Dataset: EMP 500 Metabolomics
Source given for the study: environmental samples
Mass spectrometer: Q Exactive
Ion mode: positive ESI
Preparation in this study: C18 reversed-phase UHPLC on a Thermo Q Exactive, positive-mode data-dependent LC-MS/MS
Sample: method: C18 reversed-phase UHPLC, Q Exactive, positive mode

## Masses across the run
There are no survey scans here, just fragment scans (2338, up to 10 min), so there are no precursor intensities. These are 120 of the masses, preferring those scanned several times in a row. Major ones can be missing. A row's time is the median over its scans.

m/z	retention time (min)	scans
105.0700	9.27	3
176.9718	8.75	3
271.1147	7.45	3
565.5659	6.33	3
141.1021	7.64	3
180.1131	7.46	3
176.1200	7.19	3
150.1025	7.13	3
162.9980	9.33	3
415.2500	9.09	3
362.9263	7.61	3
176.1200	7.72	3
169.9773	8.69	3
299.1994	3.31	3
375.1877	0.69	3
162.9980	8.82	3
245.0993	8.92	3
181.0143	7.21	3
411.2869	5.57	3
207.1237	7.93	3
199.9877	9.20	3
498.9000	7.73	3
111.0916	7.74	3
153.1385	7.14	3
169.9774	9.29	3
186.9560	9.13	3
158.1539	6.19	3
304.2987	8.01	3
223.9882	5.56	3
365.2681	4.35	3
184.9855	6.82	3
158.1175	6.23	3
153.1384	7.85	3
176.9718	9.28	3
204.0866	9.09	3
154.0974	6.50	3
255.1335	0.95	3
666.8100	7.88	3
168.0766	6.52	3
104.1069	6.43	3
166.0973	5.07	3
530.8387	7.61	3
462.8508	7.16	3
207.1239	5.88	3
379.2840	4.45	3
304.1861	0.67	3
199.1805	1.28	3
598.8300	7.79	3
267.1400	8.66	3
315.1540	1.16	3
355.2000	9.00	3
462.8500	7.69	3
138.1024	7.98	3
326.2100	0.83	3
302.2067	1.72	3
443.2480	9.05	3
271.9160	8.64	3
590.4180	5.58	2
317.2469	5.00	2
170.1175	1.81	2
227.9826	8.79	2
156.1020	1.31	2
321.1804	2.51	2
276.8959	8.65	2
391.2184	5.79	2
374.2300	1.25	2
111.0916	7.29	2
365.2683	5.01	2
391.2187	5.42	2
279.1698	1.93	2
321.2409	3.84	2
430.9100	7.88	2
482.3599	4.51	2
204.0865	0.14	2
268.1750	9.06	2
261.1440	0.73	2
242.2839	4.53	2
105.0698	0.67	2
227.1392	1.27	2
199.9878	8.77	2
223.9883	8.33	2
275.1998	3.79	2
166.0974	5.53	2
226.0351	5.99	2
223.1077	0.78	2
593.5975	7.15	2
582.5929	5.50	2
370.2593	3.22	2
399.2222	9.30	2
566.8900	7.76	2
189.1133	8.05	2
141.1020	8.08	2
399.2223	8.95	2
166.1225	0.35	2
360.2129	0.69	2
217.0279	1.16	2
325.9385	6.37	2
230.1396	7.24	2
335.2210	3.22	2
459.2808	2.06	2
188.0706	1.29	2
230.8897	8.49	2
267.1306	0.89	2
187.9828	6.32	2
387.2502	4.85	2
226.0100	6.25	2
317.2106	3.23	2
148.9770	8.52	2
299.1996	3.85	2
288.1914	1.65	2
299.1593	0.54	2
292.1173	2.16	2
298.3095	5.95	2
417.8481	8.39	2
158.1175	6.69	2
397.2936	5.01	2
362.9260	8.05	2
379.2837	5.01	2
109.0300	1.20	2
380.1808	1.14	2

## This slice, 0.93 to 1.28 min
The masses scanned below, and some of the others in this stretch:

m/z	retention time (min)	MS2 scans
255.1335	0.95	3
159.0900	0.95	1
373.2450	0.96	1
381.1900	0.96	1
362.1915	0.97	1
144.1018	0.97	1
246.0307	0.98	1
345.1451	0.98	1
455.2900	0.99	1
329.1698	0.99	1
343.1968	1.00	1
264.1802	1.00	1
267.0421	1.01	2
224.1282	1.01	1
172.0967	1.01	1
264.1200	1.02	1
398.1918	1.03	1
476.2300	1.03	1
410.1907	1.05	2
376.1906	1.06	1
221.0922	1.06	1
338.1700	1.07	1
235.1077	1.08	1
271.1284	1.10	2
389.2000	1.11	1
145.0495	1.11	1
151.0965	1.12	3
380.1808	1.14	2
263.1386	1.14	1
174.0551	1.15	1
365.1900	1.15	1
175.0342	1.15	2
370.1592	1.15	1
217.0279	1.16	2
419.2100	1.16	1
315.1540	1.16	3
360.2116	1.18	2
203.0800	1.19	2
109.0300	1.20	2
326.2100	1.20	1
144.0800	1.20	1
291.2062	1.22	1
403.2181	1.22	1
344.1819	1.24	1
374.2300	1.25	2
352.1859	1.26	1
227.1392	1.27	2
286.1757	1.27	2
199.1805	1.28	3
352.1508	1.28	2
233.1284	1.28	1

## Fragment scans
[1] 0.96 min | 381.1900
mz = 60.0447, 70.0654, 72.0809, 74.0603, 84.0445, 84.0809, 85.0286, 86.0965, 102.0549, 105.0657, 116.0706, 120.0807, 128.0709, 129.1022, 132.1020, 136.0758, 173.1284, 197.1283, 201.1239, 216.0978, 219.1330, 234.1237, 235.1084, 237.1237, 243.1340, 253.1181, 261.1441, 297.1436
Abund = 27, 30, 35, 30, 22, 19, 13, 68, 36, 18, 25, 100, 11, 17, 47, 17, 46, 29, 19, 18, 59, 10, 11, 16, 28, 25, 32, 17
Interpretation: Fragments with one fitting formula: 136.0758 C8H10NO+, 132.1020 C6H14NO2+, 129.1022 C6H13N2O+, 128.0709 C6H10NO2+, 120.0807 C8H10N+, 116.0706 C5H10NO2+, 105.0657 C3H9N2O2+, 102.0549 C4H8NO2+, 86.0965 C5H12N+, 85.0286 C4H5O2+, 84.0809 C5H10N+, 84.0445 C4H6NO+, 74.0603 C3H8NO+, 72.0809 C4H10N+, 70.0654 C4H8N+, 60.0447 C2H6NO+. Often a marker: 136.0758 (tyrosine immonium), 120.0807 (phenylalanine immonium), 86.0965 (leucine or isoleucine immonium); isomers are possible.

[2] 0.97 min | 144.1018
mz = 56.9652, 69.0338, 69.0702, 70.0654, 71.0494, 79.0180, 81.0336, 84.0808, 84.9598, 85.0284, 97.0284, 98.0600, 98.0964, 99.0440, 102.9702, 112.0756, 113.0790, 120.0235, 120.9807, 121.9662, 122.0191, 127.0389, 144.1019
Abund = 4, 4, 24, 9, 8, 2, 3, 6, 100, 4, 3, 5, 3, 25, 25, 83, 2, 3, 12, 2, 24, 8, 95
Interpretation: Ion formula probably C7H14NO2+.

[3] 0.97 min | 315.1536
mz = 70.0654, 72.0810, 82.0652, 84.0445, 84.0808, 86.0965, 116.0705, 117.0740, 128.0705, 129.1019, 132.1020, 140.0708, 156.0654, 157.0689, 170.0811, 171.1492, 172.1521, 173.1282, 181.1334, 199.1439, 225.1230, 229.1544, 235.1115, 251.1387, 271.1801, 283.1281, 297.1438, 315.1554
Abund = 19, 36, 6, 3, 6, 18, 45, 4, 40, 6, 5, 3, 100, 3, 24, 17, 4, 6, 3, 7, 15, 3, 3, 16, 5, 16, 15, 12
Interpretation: Likely formula C14H22N2O6 ([M+H]+, ion C14H23N2O6+). (p = 0.95). Likely class: Carboxylic acids and derivatives.
Assigned peaks: 315.1554 = C14H23N2O6+ precursor; 297.1438 = C14H21N2O5+ loss of H2O; 283.1281 = C13H19N2O5+ loss of CH4O; 251.1387 = C13H19N2O3+ loss of CH2O2 + H2O; 225.1230 = C11H17N2O3+ loss of C3H6O3; 199.1439 = C10H19N2O2+; 173.1282 = C8H17N2O2+; 171.1492 = C9H19N2O+; 170.0811 = C8H12NO3+; 156.0654 = C7H10NO3+; 132.1020 = C6H14NO2+; 129.1019 = C6H13N2O+; 128.0705 = C6H10NO2+; 116.0705 = C5H10NO2+; 86.0965 = C5H12N+; 84.0808 = C5H10N+; 82.0652 = C5H8N+; 72.0810 = C4H10N+; 70.0654 = C4H8N+

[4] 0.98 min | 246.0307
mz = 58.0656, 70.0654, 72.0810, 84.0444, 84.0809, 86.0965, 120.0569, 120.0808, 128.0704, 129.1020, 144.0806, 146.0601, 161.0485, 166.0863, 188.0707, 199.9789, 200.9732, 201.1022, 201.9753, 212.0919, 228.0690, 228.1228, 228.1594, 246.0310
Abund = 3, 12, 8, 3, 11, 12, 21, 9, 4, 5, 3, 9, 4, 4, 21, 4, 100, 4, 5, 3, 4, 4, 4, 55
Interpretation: Precursor loses C2H7N to 200.9732. Candidate ion formulas, none certain: C13H9ClNO2+, score 0.11.

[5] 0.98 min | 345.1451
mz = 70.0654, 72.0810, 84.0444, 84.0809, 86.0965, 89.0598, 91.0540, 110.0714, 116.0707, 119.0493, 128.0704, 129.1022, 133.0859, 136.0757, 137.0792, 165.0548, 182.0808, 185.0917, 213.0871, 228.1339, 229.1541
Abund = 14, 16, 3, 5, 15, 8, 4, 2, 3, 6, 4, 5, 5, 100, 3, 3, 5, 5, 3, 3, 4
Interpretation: [M+H]+ of C18H20N2O5. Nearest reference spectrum Tyr-Tyr, NC(Cc1ccc(O)cc1)C(O)=NC(Cc1ccc(O)cc1)C(=O)O; the fit is partial, so an isomer is as likely.
Assigned peaks: 182.0808 = C9H12NO3+; 165.0548 = C9H9O3+; 136.0757 = C8H10NO+; 119.0493 = C8H7O+; 91.0540 = C7H7+

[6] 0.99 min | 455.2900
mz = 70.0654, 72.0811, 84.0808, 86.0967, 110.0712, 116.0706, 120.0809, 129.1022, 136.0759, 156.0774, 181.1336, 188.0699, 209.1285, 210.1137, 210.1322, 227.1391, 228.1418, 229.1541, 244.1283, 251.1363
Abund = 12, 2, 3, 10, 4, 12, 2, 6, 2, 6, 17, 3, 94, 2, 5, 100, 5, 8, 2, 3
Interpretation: Fragments with one fitting formula: 129.1022 C6H13N2O+, 116.0706 C5H10NO2+, 86.0967 C5H12N+, 70.0654 C4H8N+.

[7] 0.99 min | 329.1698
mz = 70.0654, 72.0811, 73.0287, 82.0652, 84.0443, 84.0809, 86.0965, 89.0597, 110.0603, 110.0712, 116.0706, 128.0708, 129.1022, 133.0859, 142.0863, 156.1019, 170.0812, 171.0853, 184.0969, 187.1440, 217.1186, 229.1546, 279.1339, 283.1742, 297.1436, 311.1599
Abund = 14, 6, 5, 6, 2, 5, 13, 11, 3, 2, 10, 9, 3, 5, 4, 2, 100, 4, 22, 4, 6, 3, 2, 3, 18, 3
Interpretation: Likely formula C15H24N2O6 ([M+H]+, ion C15H25N2O6+). (p = 0.77).
Assigned peaks: 297.1436 = C14H21N2O5+ loss of CH4O; 217.1186 = C9H17N2O4+; 187.1440 = C9H19N2O2+; 184.0969 = C9H14NO3+; 170.0812 = C8H12NO3+; 133.0859 = C6H13O3+; 128.0708 = C6H10NO2+; 116.0706 = C5H10NO2+; 89.0597 = C4H9O2+; 86.0965 = C5H12N+; 84.0809 = C5H10N+; 82.0652 = C5H8N+; 73.0287 = C3H5O2+; 72.0811 = C4H10N+; 70.0654 = C4H8N+

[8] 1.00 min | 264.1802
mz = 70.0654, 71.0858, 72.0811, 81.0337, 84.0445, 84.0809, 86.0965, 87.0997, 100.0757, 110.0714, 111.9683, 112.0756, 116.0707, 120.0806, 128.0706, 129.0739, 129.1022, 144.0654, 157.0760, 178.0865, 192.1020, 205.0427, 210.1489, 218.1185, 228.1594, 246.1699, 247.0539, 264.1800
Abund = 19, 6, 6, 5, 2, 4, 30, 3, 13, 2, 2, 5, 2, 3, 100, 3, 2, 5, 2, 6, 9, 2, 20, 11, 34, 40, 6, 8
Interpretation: Ion formula C12H26NO5+; adduct and structure open. (p = 0.98).
Assigned peaks: 264.1800 = C12H26NO5+ precursor; 246.1699 = C12H24NO4+ loss of H2O; 228.1594 = C12H22NO3+ loss of 2 H2O; 210.1489 = C12H20NO2+ loss of 3 H2O; 144.0654 = C6H10NO3+; 128.0706 = C6H10NO2+; 112.0756 = C6H10NO+; 100.0757 = C5H10NO+; 86.0965 = C5H12N+; 81.0337 = C5H5O+; 72.0811 = C4H10N+; 71.0858 = C5H11+; 70.0654 = C4H8N+

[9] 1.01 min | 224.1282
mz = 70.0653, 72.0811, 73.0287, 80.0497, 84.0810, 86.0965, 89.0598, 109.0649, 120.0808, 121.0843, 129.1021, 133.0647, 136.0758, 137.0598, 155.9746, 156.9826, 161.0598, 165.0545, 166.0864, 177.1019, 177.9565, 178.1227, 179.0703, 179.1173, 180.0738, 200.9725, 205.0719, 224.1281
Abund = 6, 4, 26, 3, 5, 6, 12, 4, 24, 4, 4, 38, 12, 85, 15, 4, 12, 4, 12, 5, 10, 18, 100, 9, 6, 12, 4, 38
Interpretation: Ion formula C12H18NO3+; adduct and structure open. (p = 0.91).
Assigned peaks: 224.1281 = C12H18NO3+ precursor; 179.0703 = C10H11O3+ loss of C2H7N; 178.1227 = C11H16NO+ loss of CH2O2; 166.0864 = C9H12NO2+ loss of C3H6O; 165.0545 = C9H9O3+ loss of C3H9N; 161.0598 = C10H9O2+; 137.0598 = C8H9O2+ loss of C4H9NO; 136.0758 = C8H10NO+ loss of C4H8O2; 133.0647 = C9H9O+ loss of C3H9NO2; 120.0808 = C8H10N+; 109.0649 = C7H9O+; 86.0965 = C5H12N+; 84.0810 = C5H10N+; 73.0287 = C3H5O2+; 72.0811 = C4H10N+; 70.0653 = C4H8N+

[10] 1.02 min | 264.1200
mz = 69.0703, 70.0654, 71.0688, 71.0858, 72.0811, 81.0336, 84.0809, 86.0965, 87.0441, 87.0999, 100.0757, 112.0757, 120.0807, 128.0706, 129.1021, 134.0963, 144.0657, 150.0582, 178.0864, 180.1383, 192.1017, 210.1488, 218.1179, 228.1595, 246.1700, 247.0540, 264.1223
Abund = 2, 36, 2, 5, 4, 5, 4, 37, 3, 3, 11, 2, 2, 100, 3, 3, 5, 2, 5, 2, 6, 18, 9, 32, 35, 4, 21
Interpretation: Fragments with one fitting formula: 128.0706 C6H10NO2+, 100.0757 C5H10NO+, 86.0965 C5H12N+, 81.0336 C5H5O+, 71.0858 C5H11+, 70.0654 C4H8N+. Often a marker: 86.0965 (leucine or isoleucine immonium), 70.0654 (proline immonium); isomers are possible.

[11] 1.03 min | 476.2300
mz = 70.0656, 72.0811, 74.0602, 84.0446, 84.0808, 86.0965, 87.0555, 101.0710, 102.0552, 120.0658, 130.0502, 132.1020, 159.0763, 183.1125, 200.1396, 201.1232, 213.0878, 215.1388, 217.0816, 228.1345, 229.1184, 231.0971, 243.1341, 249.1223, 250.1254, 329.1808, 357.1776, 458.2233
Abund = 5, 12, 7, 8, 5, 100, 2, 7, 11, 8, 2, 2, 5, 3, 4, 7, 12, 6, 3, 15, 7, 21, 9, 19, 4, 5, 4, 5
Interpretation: Fragments with one fitting formula: 120.0658 C4H10NO3+, 102.0552 C4H8NO2+, 101.0710 C4H9N2O+, 86.0965 C5H12N+, 84.0446 C4H6NO+, 74.0602 C3H8NO+, 72.0811 C4H10N+, 70.0656 C4H8N+. Often a marker: 86.0965 (leucine or isoleucine immonium); isomers are possible.

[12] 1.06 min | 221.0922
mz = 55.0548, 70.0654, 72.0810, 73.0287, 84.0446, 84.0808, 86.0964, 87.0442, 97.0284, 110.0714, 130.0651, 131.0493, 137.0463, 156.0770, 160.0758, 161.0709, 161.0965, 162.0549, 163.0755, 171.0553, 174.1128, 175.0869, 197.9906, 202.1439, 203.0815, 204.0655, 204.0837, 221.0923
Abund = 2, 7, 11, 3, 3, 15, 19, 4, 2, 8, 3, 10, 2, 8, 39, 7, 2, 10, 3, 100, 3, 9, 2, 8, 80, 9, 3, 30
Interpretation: Likely formula C11H12N2O3 ([M+H]+, ion C11H13N2O3+). (p = 0.96).
Assigned peaks: 221.0923 = C11H13N2O3+ precursor; 204.0655 = C11H10NO3+ loss of NH3; 203.0815 = C11H11N2O2+ loss of H2O; 175.0869 = C10H11N2O+ loss of CH2O2; 171.0553 = C10H7N2O+; 162.0549 = C9H8NO2+ loss of C2H5NO; 161.0709 = C9H9N2O+ loss of C2H4O2; 160.0758 = C10H10NO+ loss of CH3NO2; 131.0493 = C9H7O+ loss of C2H6N2O2; 84.0808 = C5H10N+; 70.0654 = C4H8N+
Chance of each structure for C11H12N2O3 [M+H]+: 0.28 5-hydroxy-l-tryptophan, NC(Cc1c[nH]c2ccc(O)cc12)C(=O)O; 0.72 other

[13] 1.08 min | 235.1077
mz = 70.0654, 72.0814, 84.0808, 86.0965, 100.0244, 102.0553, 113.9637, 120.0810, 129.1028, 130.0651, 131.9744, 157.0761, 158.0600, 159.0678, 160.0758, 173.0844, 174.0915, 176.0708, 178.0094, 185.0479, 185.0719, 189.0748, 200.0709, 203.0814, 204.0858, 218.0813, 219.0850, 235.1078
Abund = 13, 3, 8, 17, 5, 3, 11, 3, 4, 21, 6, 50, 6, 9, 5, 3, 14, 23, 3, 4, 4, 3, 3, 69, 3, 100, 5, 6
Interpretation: Likely formula C12H14N2O3 ([M+H]+, ion C12H15N2O3+). (p = 0.71).
Assigned peaks: 235.1078 = C12H15N2O3+ precursor; 218.0813 = C12H12NO3+ loss of NH3; 203.0814 = C11H11N2O2+ loss of CH4O; 176.0708 = C10H10NO2+ loss of C2H5NO; 174.0915 = C11H12NO+ loss of CH3NO2; 160.0758 = C10H10NO+ loss of C2H5NO2; 158.0600 = C10H8NO+ loss of C2H7NO2; 157.0761 = C10H9N2+ loss of C2H6O3; 130.0651 = C9H8N+; 84.0808 = C5H10N+; 70.0654 = C4H8N+

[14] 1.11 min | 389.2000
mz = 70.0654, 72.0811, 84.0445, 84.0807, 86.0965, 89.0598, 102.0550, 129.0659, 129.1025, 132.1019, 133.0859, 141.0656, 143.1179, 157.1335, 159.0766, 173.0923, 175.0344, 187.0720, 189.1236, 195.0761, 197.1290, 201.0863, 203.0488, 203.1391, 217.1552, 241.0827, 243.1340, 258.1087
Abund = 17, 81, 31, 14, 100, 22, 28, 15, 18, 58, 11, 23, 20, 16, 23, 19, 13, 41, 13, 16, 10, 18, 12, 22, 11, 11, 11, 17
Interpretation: Fragments with one fitting formula: 173.0923 C7H13N2O3+, 159.0766 C6H11N2O3+, 157.1335 C8H17N2O+, 143.1179 C7H15N2O+, 141.0656 C6H9N2O2+, 133.0859 C6H13O3+, 132.1019 C6H14NO2+, 129.1025 C6H13N2O+, 129.0659 C5H9N2O2+, 102.0550 C4H8NO2+, 89.0598 C4H9O2+, 86.0965 C5H12N+, 84.0807 C5H10N+, 84.0445 C4H6NO+, 72.0811 C4H10N+, 70.0654 C4H8N+. Often a marker: 89.0598 (polyethylene glycol unit), 86.0965 (leucine or isoleucine immonium), 84.0445 (glutamate or glutamine fragment); isomers are possible.

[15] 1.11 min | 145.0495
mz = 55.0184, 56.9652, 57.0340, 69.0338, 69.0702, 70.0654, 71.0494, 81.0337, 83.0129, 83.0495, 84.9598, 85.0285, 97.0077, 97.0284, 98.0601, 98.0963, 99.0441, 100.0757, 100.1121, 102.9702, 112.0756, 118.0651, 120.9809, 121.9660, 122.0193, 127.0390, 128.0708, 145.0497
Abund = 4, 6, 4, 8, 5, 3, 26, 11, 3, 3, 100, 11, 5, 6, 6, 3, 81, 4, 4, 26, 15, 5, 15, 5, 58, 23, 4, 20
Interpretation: Ion formula probably C6H9O4+.

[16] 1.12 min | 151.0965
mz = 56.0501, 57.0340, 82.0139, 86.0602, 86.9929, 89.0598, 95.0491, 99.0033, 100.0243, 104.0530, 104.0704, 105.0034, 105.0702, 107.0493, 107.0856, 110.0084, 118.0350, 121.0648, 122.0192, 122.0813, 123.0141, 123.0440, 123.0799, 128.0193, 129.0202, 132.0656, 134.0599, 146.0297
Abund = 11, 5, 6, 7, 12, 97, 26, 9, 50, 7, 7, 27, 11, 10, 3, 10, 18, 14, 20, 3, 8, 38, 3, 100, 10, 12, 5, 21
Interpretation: Ion formula C6H15O4+; adduct and structure open. Much of the strong signal is not assigned to this ion.

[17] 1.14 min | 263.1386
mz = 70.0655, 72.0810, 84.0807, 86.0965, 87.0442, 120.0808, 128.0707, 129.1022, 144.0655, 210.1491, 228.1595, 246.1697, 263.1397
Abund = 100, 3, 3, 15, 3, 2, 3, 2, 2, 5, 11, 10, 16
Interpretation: Likely formula C14H18N2O3 ([M+H]+, ion C14H19N2O3+). (p = 0.74).
Assigned peaks: 263.1397 = C14H19N2O3+ precursor; 86.0965 = C5H12N+; 70.0655 = C4H8N+
Chance of each structure for C14H18N2O3 [M+H]+: 0.31 Prolylyphenylalanine, O=C(O)C(Cc1ccccc1)NC(=O)C1CCCN1; 0.69 other

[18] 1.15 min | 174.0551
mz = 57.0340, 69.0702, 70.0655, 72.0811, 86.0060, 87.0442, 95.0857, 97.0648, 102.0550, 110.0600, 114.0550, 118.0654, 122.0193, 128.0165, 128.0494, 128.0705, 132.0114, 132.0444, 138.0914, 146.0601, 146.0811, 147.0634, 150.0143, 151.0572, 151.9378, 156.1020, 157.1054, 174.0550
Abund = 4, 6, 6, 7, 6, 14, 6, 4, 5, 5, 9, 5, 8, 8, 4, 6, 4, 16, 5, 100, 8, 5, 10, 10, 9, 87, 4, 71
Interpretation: Ion formula C10H8NO2+; adduct and structure open. (p = 0.91).
Assigned peaks: 174.0550 = C10H8NO2+ precursor; 146.0601 = C9H8NO+ loss of CO; 132.0444 = C8H6NO+ loss of C2H2O; 118.0654 = C8H8N+ loss of C2O2
Chance of each structure for C10H9NO3 [M+H-H2O]+: 0.10 (2-oxo-2,3-dihydro-1H-indol-3-yl)acetic acid, O=C(O)CC1C(O)=Nc2ccccc21; 0.90 other

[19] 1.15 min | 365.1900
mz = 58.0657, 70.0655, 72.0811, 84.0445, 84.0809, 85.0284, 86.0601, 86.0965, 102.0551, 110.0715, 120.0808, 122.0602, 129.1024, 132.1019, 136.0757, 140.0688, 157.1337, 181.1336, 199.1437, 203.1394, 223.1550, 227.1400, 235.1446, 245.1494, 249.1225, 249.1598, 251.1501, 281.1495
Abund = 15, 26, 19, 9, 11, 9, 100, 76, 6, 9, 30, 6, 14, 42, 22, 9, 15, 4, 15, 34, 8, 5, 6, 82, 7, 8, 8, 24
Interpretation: Likely formula C15H28N2O8 ([M+H]+, ion C15H29N2O8+). This scan alone may not settle the call. (p = 0.87).
Assigned peaks: 281.1495 = C14H21N2O4+; 251.1501 = C11H23O6+; 249.1598 = C14H21N2O2+; 249.1225 = C13H17N2O3+; 245.1494 = C11H21N2O4+; 235.1446 = C13H19N2O2+; 227.1400 = C11H19N2O3+; 223.1550 = C10H23O5+; 203.1394 = C9H19N2O3+; 199.1437 = C10H19N2O2+; 157.1337 = C8H17N2O+; 136.0757 = C8H10NO+; 132.1019 = C6H14NO2+; 129.1024 = C6H13N2O+; 122.0602 = C7H8NO+; 120.0808 = C8H10N+; 102.0551 = C4H8NO2+; 86.0965 = C5H12N+; 86.0601 = C4H8NO+; 85.0284 = C4H5O2+; 84.0809 = C5H10N+; 84.0445 = C4H6NO+; 72.0811 = C4H10N+; 70.0655 = C4H8N+; 58.0657 = C3H8N+

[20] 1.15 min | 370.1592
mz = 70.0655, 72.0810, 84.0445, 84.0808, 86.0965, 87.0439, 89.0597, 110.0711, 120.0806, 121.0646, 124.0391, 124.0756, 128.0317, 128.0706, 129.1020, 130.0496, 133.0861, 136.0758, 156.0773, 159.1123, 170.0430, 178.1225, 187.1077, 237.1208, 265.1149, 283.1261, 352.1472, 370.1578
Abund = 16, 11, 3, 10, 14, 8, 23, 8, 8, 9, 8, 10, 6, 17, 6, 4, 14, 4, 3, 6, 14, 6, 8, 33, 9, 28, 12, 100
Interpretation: Ion formula probably C14H25N3NaO7+. (p = 0.72).
Assigned peaks: 370.1578 = C14H25N3NaO7+ precursor; 352.1472 = C14H23N3NaO6+ loss of H2O; 283.1261 = C11H20N2NaO5+ loss of C3H5NO2; 265.1149 = C11H18N2NaO4+; 237.1208 = C10H18N2NaO3+; 187.1077 = C8H15N2O3+; 178.1225 = C11H16NO+; 170.0430 = C5H9NNaO4+; 159.1123 = C7H15N2O2+; 156.0773 = C6H10N3O2+; 136.0758 = C8H10NO+; 133.0861 = C6H13O3+; 130.0496 = C5H8NO3+; 129.1020 = C6H13N2O+; 128.0706 = C6H10NO2+; 128.0317 = C3H7NNaO3+; 124.0756 = C7H10NO+; 124.0391 = C6H6NO2+; 121.0646 = C8H9O+; 120.0806 = C8H10N+; 110.0711 = C5H8N3+; 89.0597 = C4H9O2+; 87.0439 = C4H7O2+; 86.0965 = C5H12N+; 84.0808 = C5H10N+; 84.0445 = C4H6NO+; 72.0810 = C4H10N+; 70.0655 = C4H8N+

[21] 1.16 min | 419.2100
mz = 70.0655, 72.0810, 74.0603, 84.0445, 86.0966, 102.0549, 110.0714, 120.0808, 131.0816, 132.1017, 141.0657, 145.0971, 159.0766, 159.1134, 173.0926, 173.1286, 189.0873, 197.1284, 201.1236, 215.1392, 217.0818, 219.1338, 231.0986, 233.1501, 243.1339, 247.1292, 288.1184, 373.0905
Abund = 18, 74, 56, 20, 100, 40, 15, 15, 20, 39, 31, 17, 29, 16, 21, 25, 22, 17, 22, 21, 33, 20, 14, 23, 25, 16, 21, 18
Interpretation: Fragments with one fitting formula: 173.1286 C8H17N2O2+, 159.0766 C6H11N2O3+, 145.0971 C6H13N2O2+, 141.0657 C6H9N2O2+, 131.0816 C5H11N2O2+, 120.0808 C8H10N+, 102.0549 C4H8NO2+, 86.0966 C5H12N+, 84.0445 C4H6NO+, 74.0603 C3H8NO+, 72.0810 C4H10N+, 70.0655 C4H8N+. Often a marker: 120.0808 (phenylalanine immonium), 86.0966 (leucine or isoleucine immonium), 84.0445 (glutamate or glutamine fragment); isomers are possible.

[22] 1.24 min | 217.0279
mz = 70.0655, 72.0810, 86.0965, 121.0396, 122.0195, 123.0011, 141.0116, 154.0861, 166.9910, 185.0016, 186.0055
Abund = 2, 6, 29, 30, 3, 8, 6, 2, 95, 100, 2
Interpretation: Ion formula probably C7H9N2O4S+. (p = 0.60).
Assigned peaks: 185.0016 = C6H5N2O3S+ loss of CH4O; 141.0116 = C5H5N2OS+ loss of C2H4O3; 123.0011 = C5H3N2S+ loss of C2H6O4; 121.0396 = C6H5N2O+ loss of CH4O3S

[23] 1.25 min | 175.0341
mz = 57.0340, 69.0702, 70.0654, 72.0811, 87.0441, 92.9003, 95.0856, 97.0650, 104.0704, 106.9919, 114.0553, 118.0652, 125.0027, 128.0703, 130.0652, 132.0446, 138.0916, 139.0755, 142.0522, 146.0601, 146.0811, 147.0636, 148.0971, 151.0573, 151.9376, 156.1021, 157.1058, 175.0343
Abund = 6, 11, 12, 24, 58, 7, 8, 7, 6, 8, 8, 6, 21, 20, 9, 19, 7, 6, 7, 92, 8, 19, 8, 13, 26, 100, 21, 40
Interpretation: Likely inorganic or metal-containing ion. This scan alone may not settle the call. (p = 0.78)

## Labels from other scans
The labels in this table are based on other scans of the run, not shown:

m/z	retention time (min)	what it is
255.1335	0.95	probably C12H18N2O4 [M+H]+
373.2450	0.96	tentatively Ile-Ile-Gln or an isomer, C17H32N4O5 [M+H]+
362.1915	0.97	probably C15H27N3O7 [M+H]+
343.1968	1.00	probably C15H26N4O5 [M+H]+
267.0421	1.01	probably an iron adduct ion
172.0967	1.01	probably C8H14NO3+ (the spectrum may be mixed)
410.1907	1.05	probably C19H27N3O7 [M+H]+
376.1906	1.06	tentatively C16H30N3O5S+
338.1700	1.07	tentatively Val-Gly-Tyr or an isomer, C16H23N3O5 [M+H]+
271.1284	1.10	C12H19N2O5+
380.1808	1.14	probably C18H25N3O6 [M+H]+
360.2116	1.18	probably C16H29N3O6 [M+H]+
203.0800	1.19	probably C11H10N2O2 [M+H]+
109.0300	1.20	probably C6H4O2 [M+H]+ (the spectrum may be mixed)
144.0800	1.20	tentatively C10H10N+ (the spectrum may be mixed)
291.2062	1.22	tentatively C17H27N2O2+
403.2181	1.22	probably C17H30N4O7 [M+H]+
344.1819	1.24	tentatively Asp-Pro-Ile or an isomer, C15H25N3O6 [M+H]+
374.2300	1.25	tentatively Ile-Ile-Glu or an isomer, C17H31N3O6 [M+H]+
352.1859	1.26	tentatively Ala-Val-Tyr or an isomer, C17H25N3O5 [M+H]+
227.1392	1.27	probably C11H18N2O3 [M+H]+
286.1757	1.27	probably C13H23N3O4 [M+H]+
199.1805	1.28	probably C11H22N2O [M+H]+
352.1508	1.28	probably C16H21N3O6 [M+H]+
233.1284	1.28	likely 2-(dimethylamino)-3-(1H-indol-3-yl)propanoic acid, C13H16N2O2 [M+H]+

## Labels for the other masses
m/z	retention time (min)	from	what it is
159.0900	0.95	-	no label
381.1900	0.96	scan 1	no label
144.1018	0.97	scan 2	tentatively C7H14NO2+
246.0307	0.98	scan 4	no label
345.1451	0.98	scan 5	tentatively Tyr-Tyr or an isomer, C18H20N2O5 [M+H]+
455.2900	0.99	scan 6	no label
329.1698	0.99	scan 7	probably C15H24N2O6 [M+H]+
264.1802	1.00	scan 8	C12H26NO5+
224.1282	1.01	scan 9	C12H18NO3+
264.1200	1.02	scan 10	no label
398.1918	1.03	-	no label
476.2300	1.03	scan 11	no label
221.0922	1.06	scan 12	probably C11H12N2O3 [M+H]+
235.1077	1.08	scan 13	probably C12H14N2O3 [M+H]+
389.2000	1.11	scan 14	no label
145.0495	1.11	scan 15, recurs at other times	tentatively C6H9O4+ (perhaps background, or a peak's tail)
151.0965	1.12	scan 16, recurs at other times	probably C6H15O4+ (the spectrum may be mixed) (perhaps background, or a peak's tail)
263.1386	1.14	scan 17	probably C14H18N2O3 [M+H]+
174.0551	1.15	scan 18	C10H8NO2+
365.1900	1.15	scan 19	probably C15H28N2O8 [M+H]+
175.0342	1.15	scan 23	probably an inorganic or metal-containing ion
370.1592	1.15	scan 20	tentatively C14H25N3NaO7+
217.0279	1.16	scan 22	tentatively C7H9N2O4S+
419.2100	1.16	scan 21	no label
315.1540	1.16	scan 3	probably C14H22N2O6 [M+H]+
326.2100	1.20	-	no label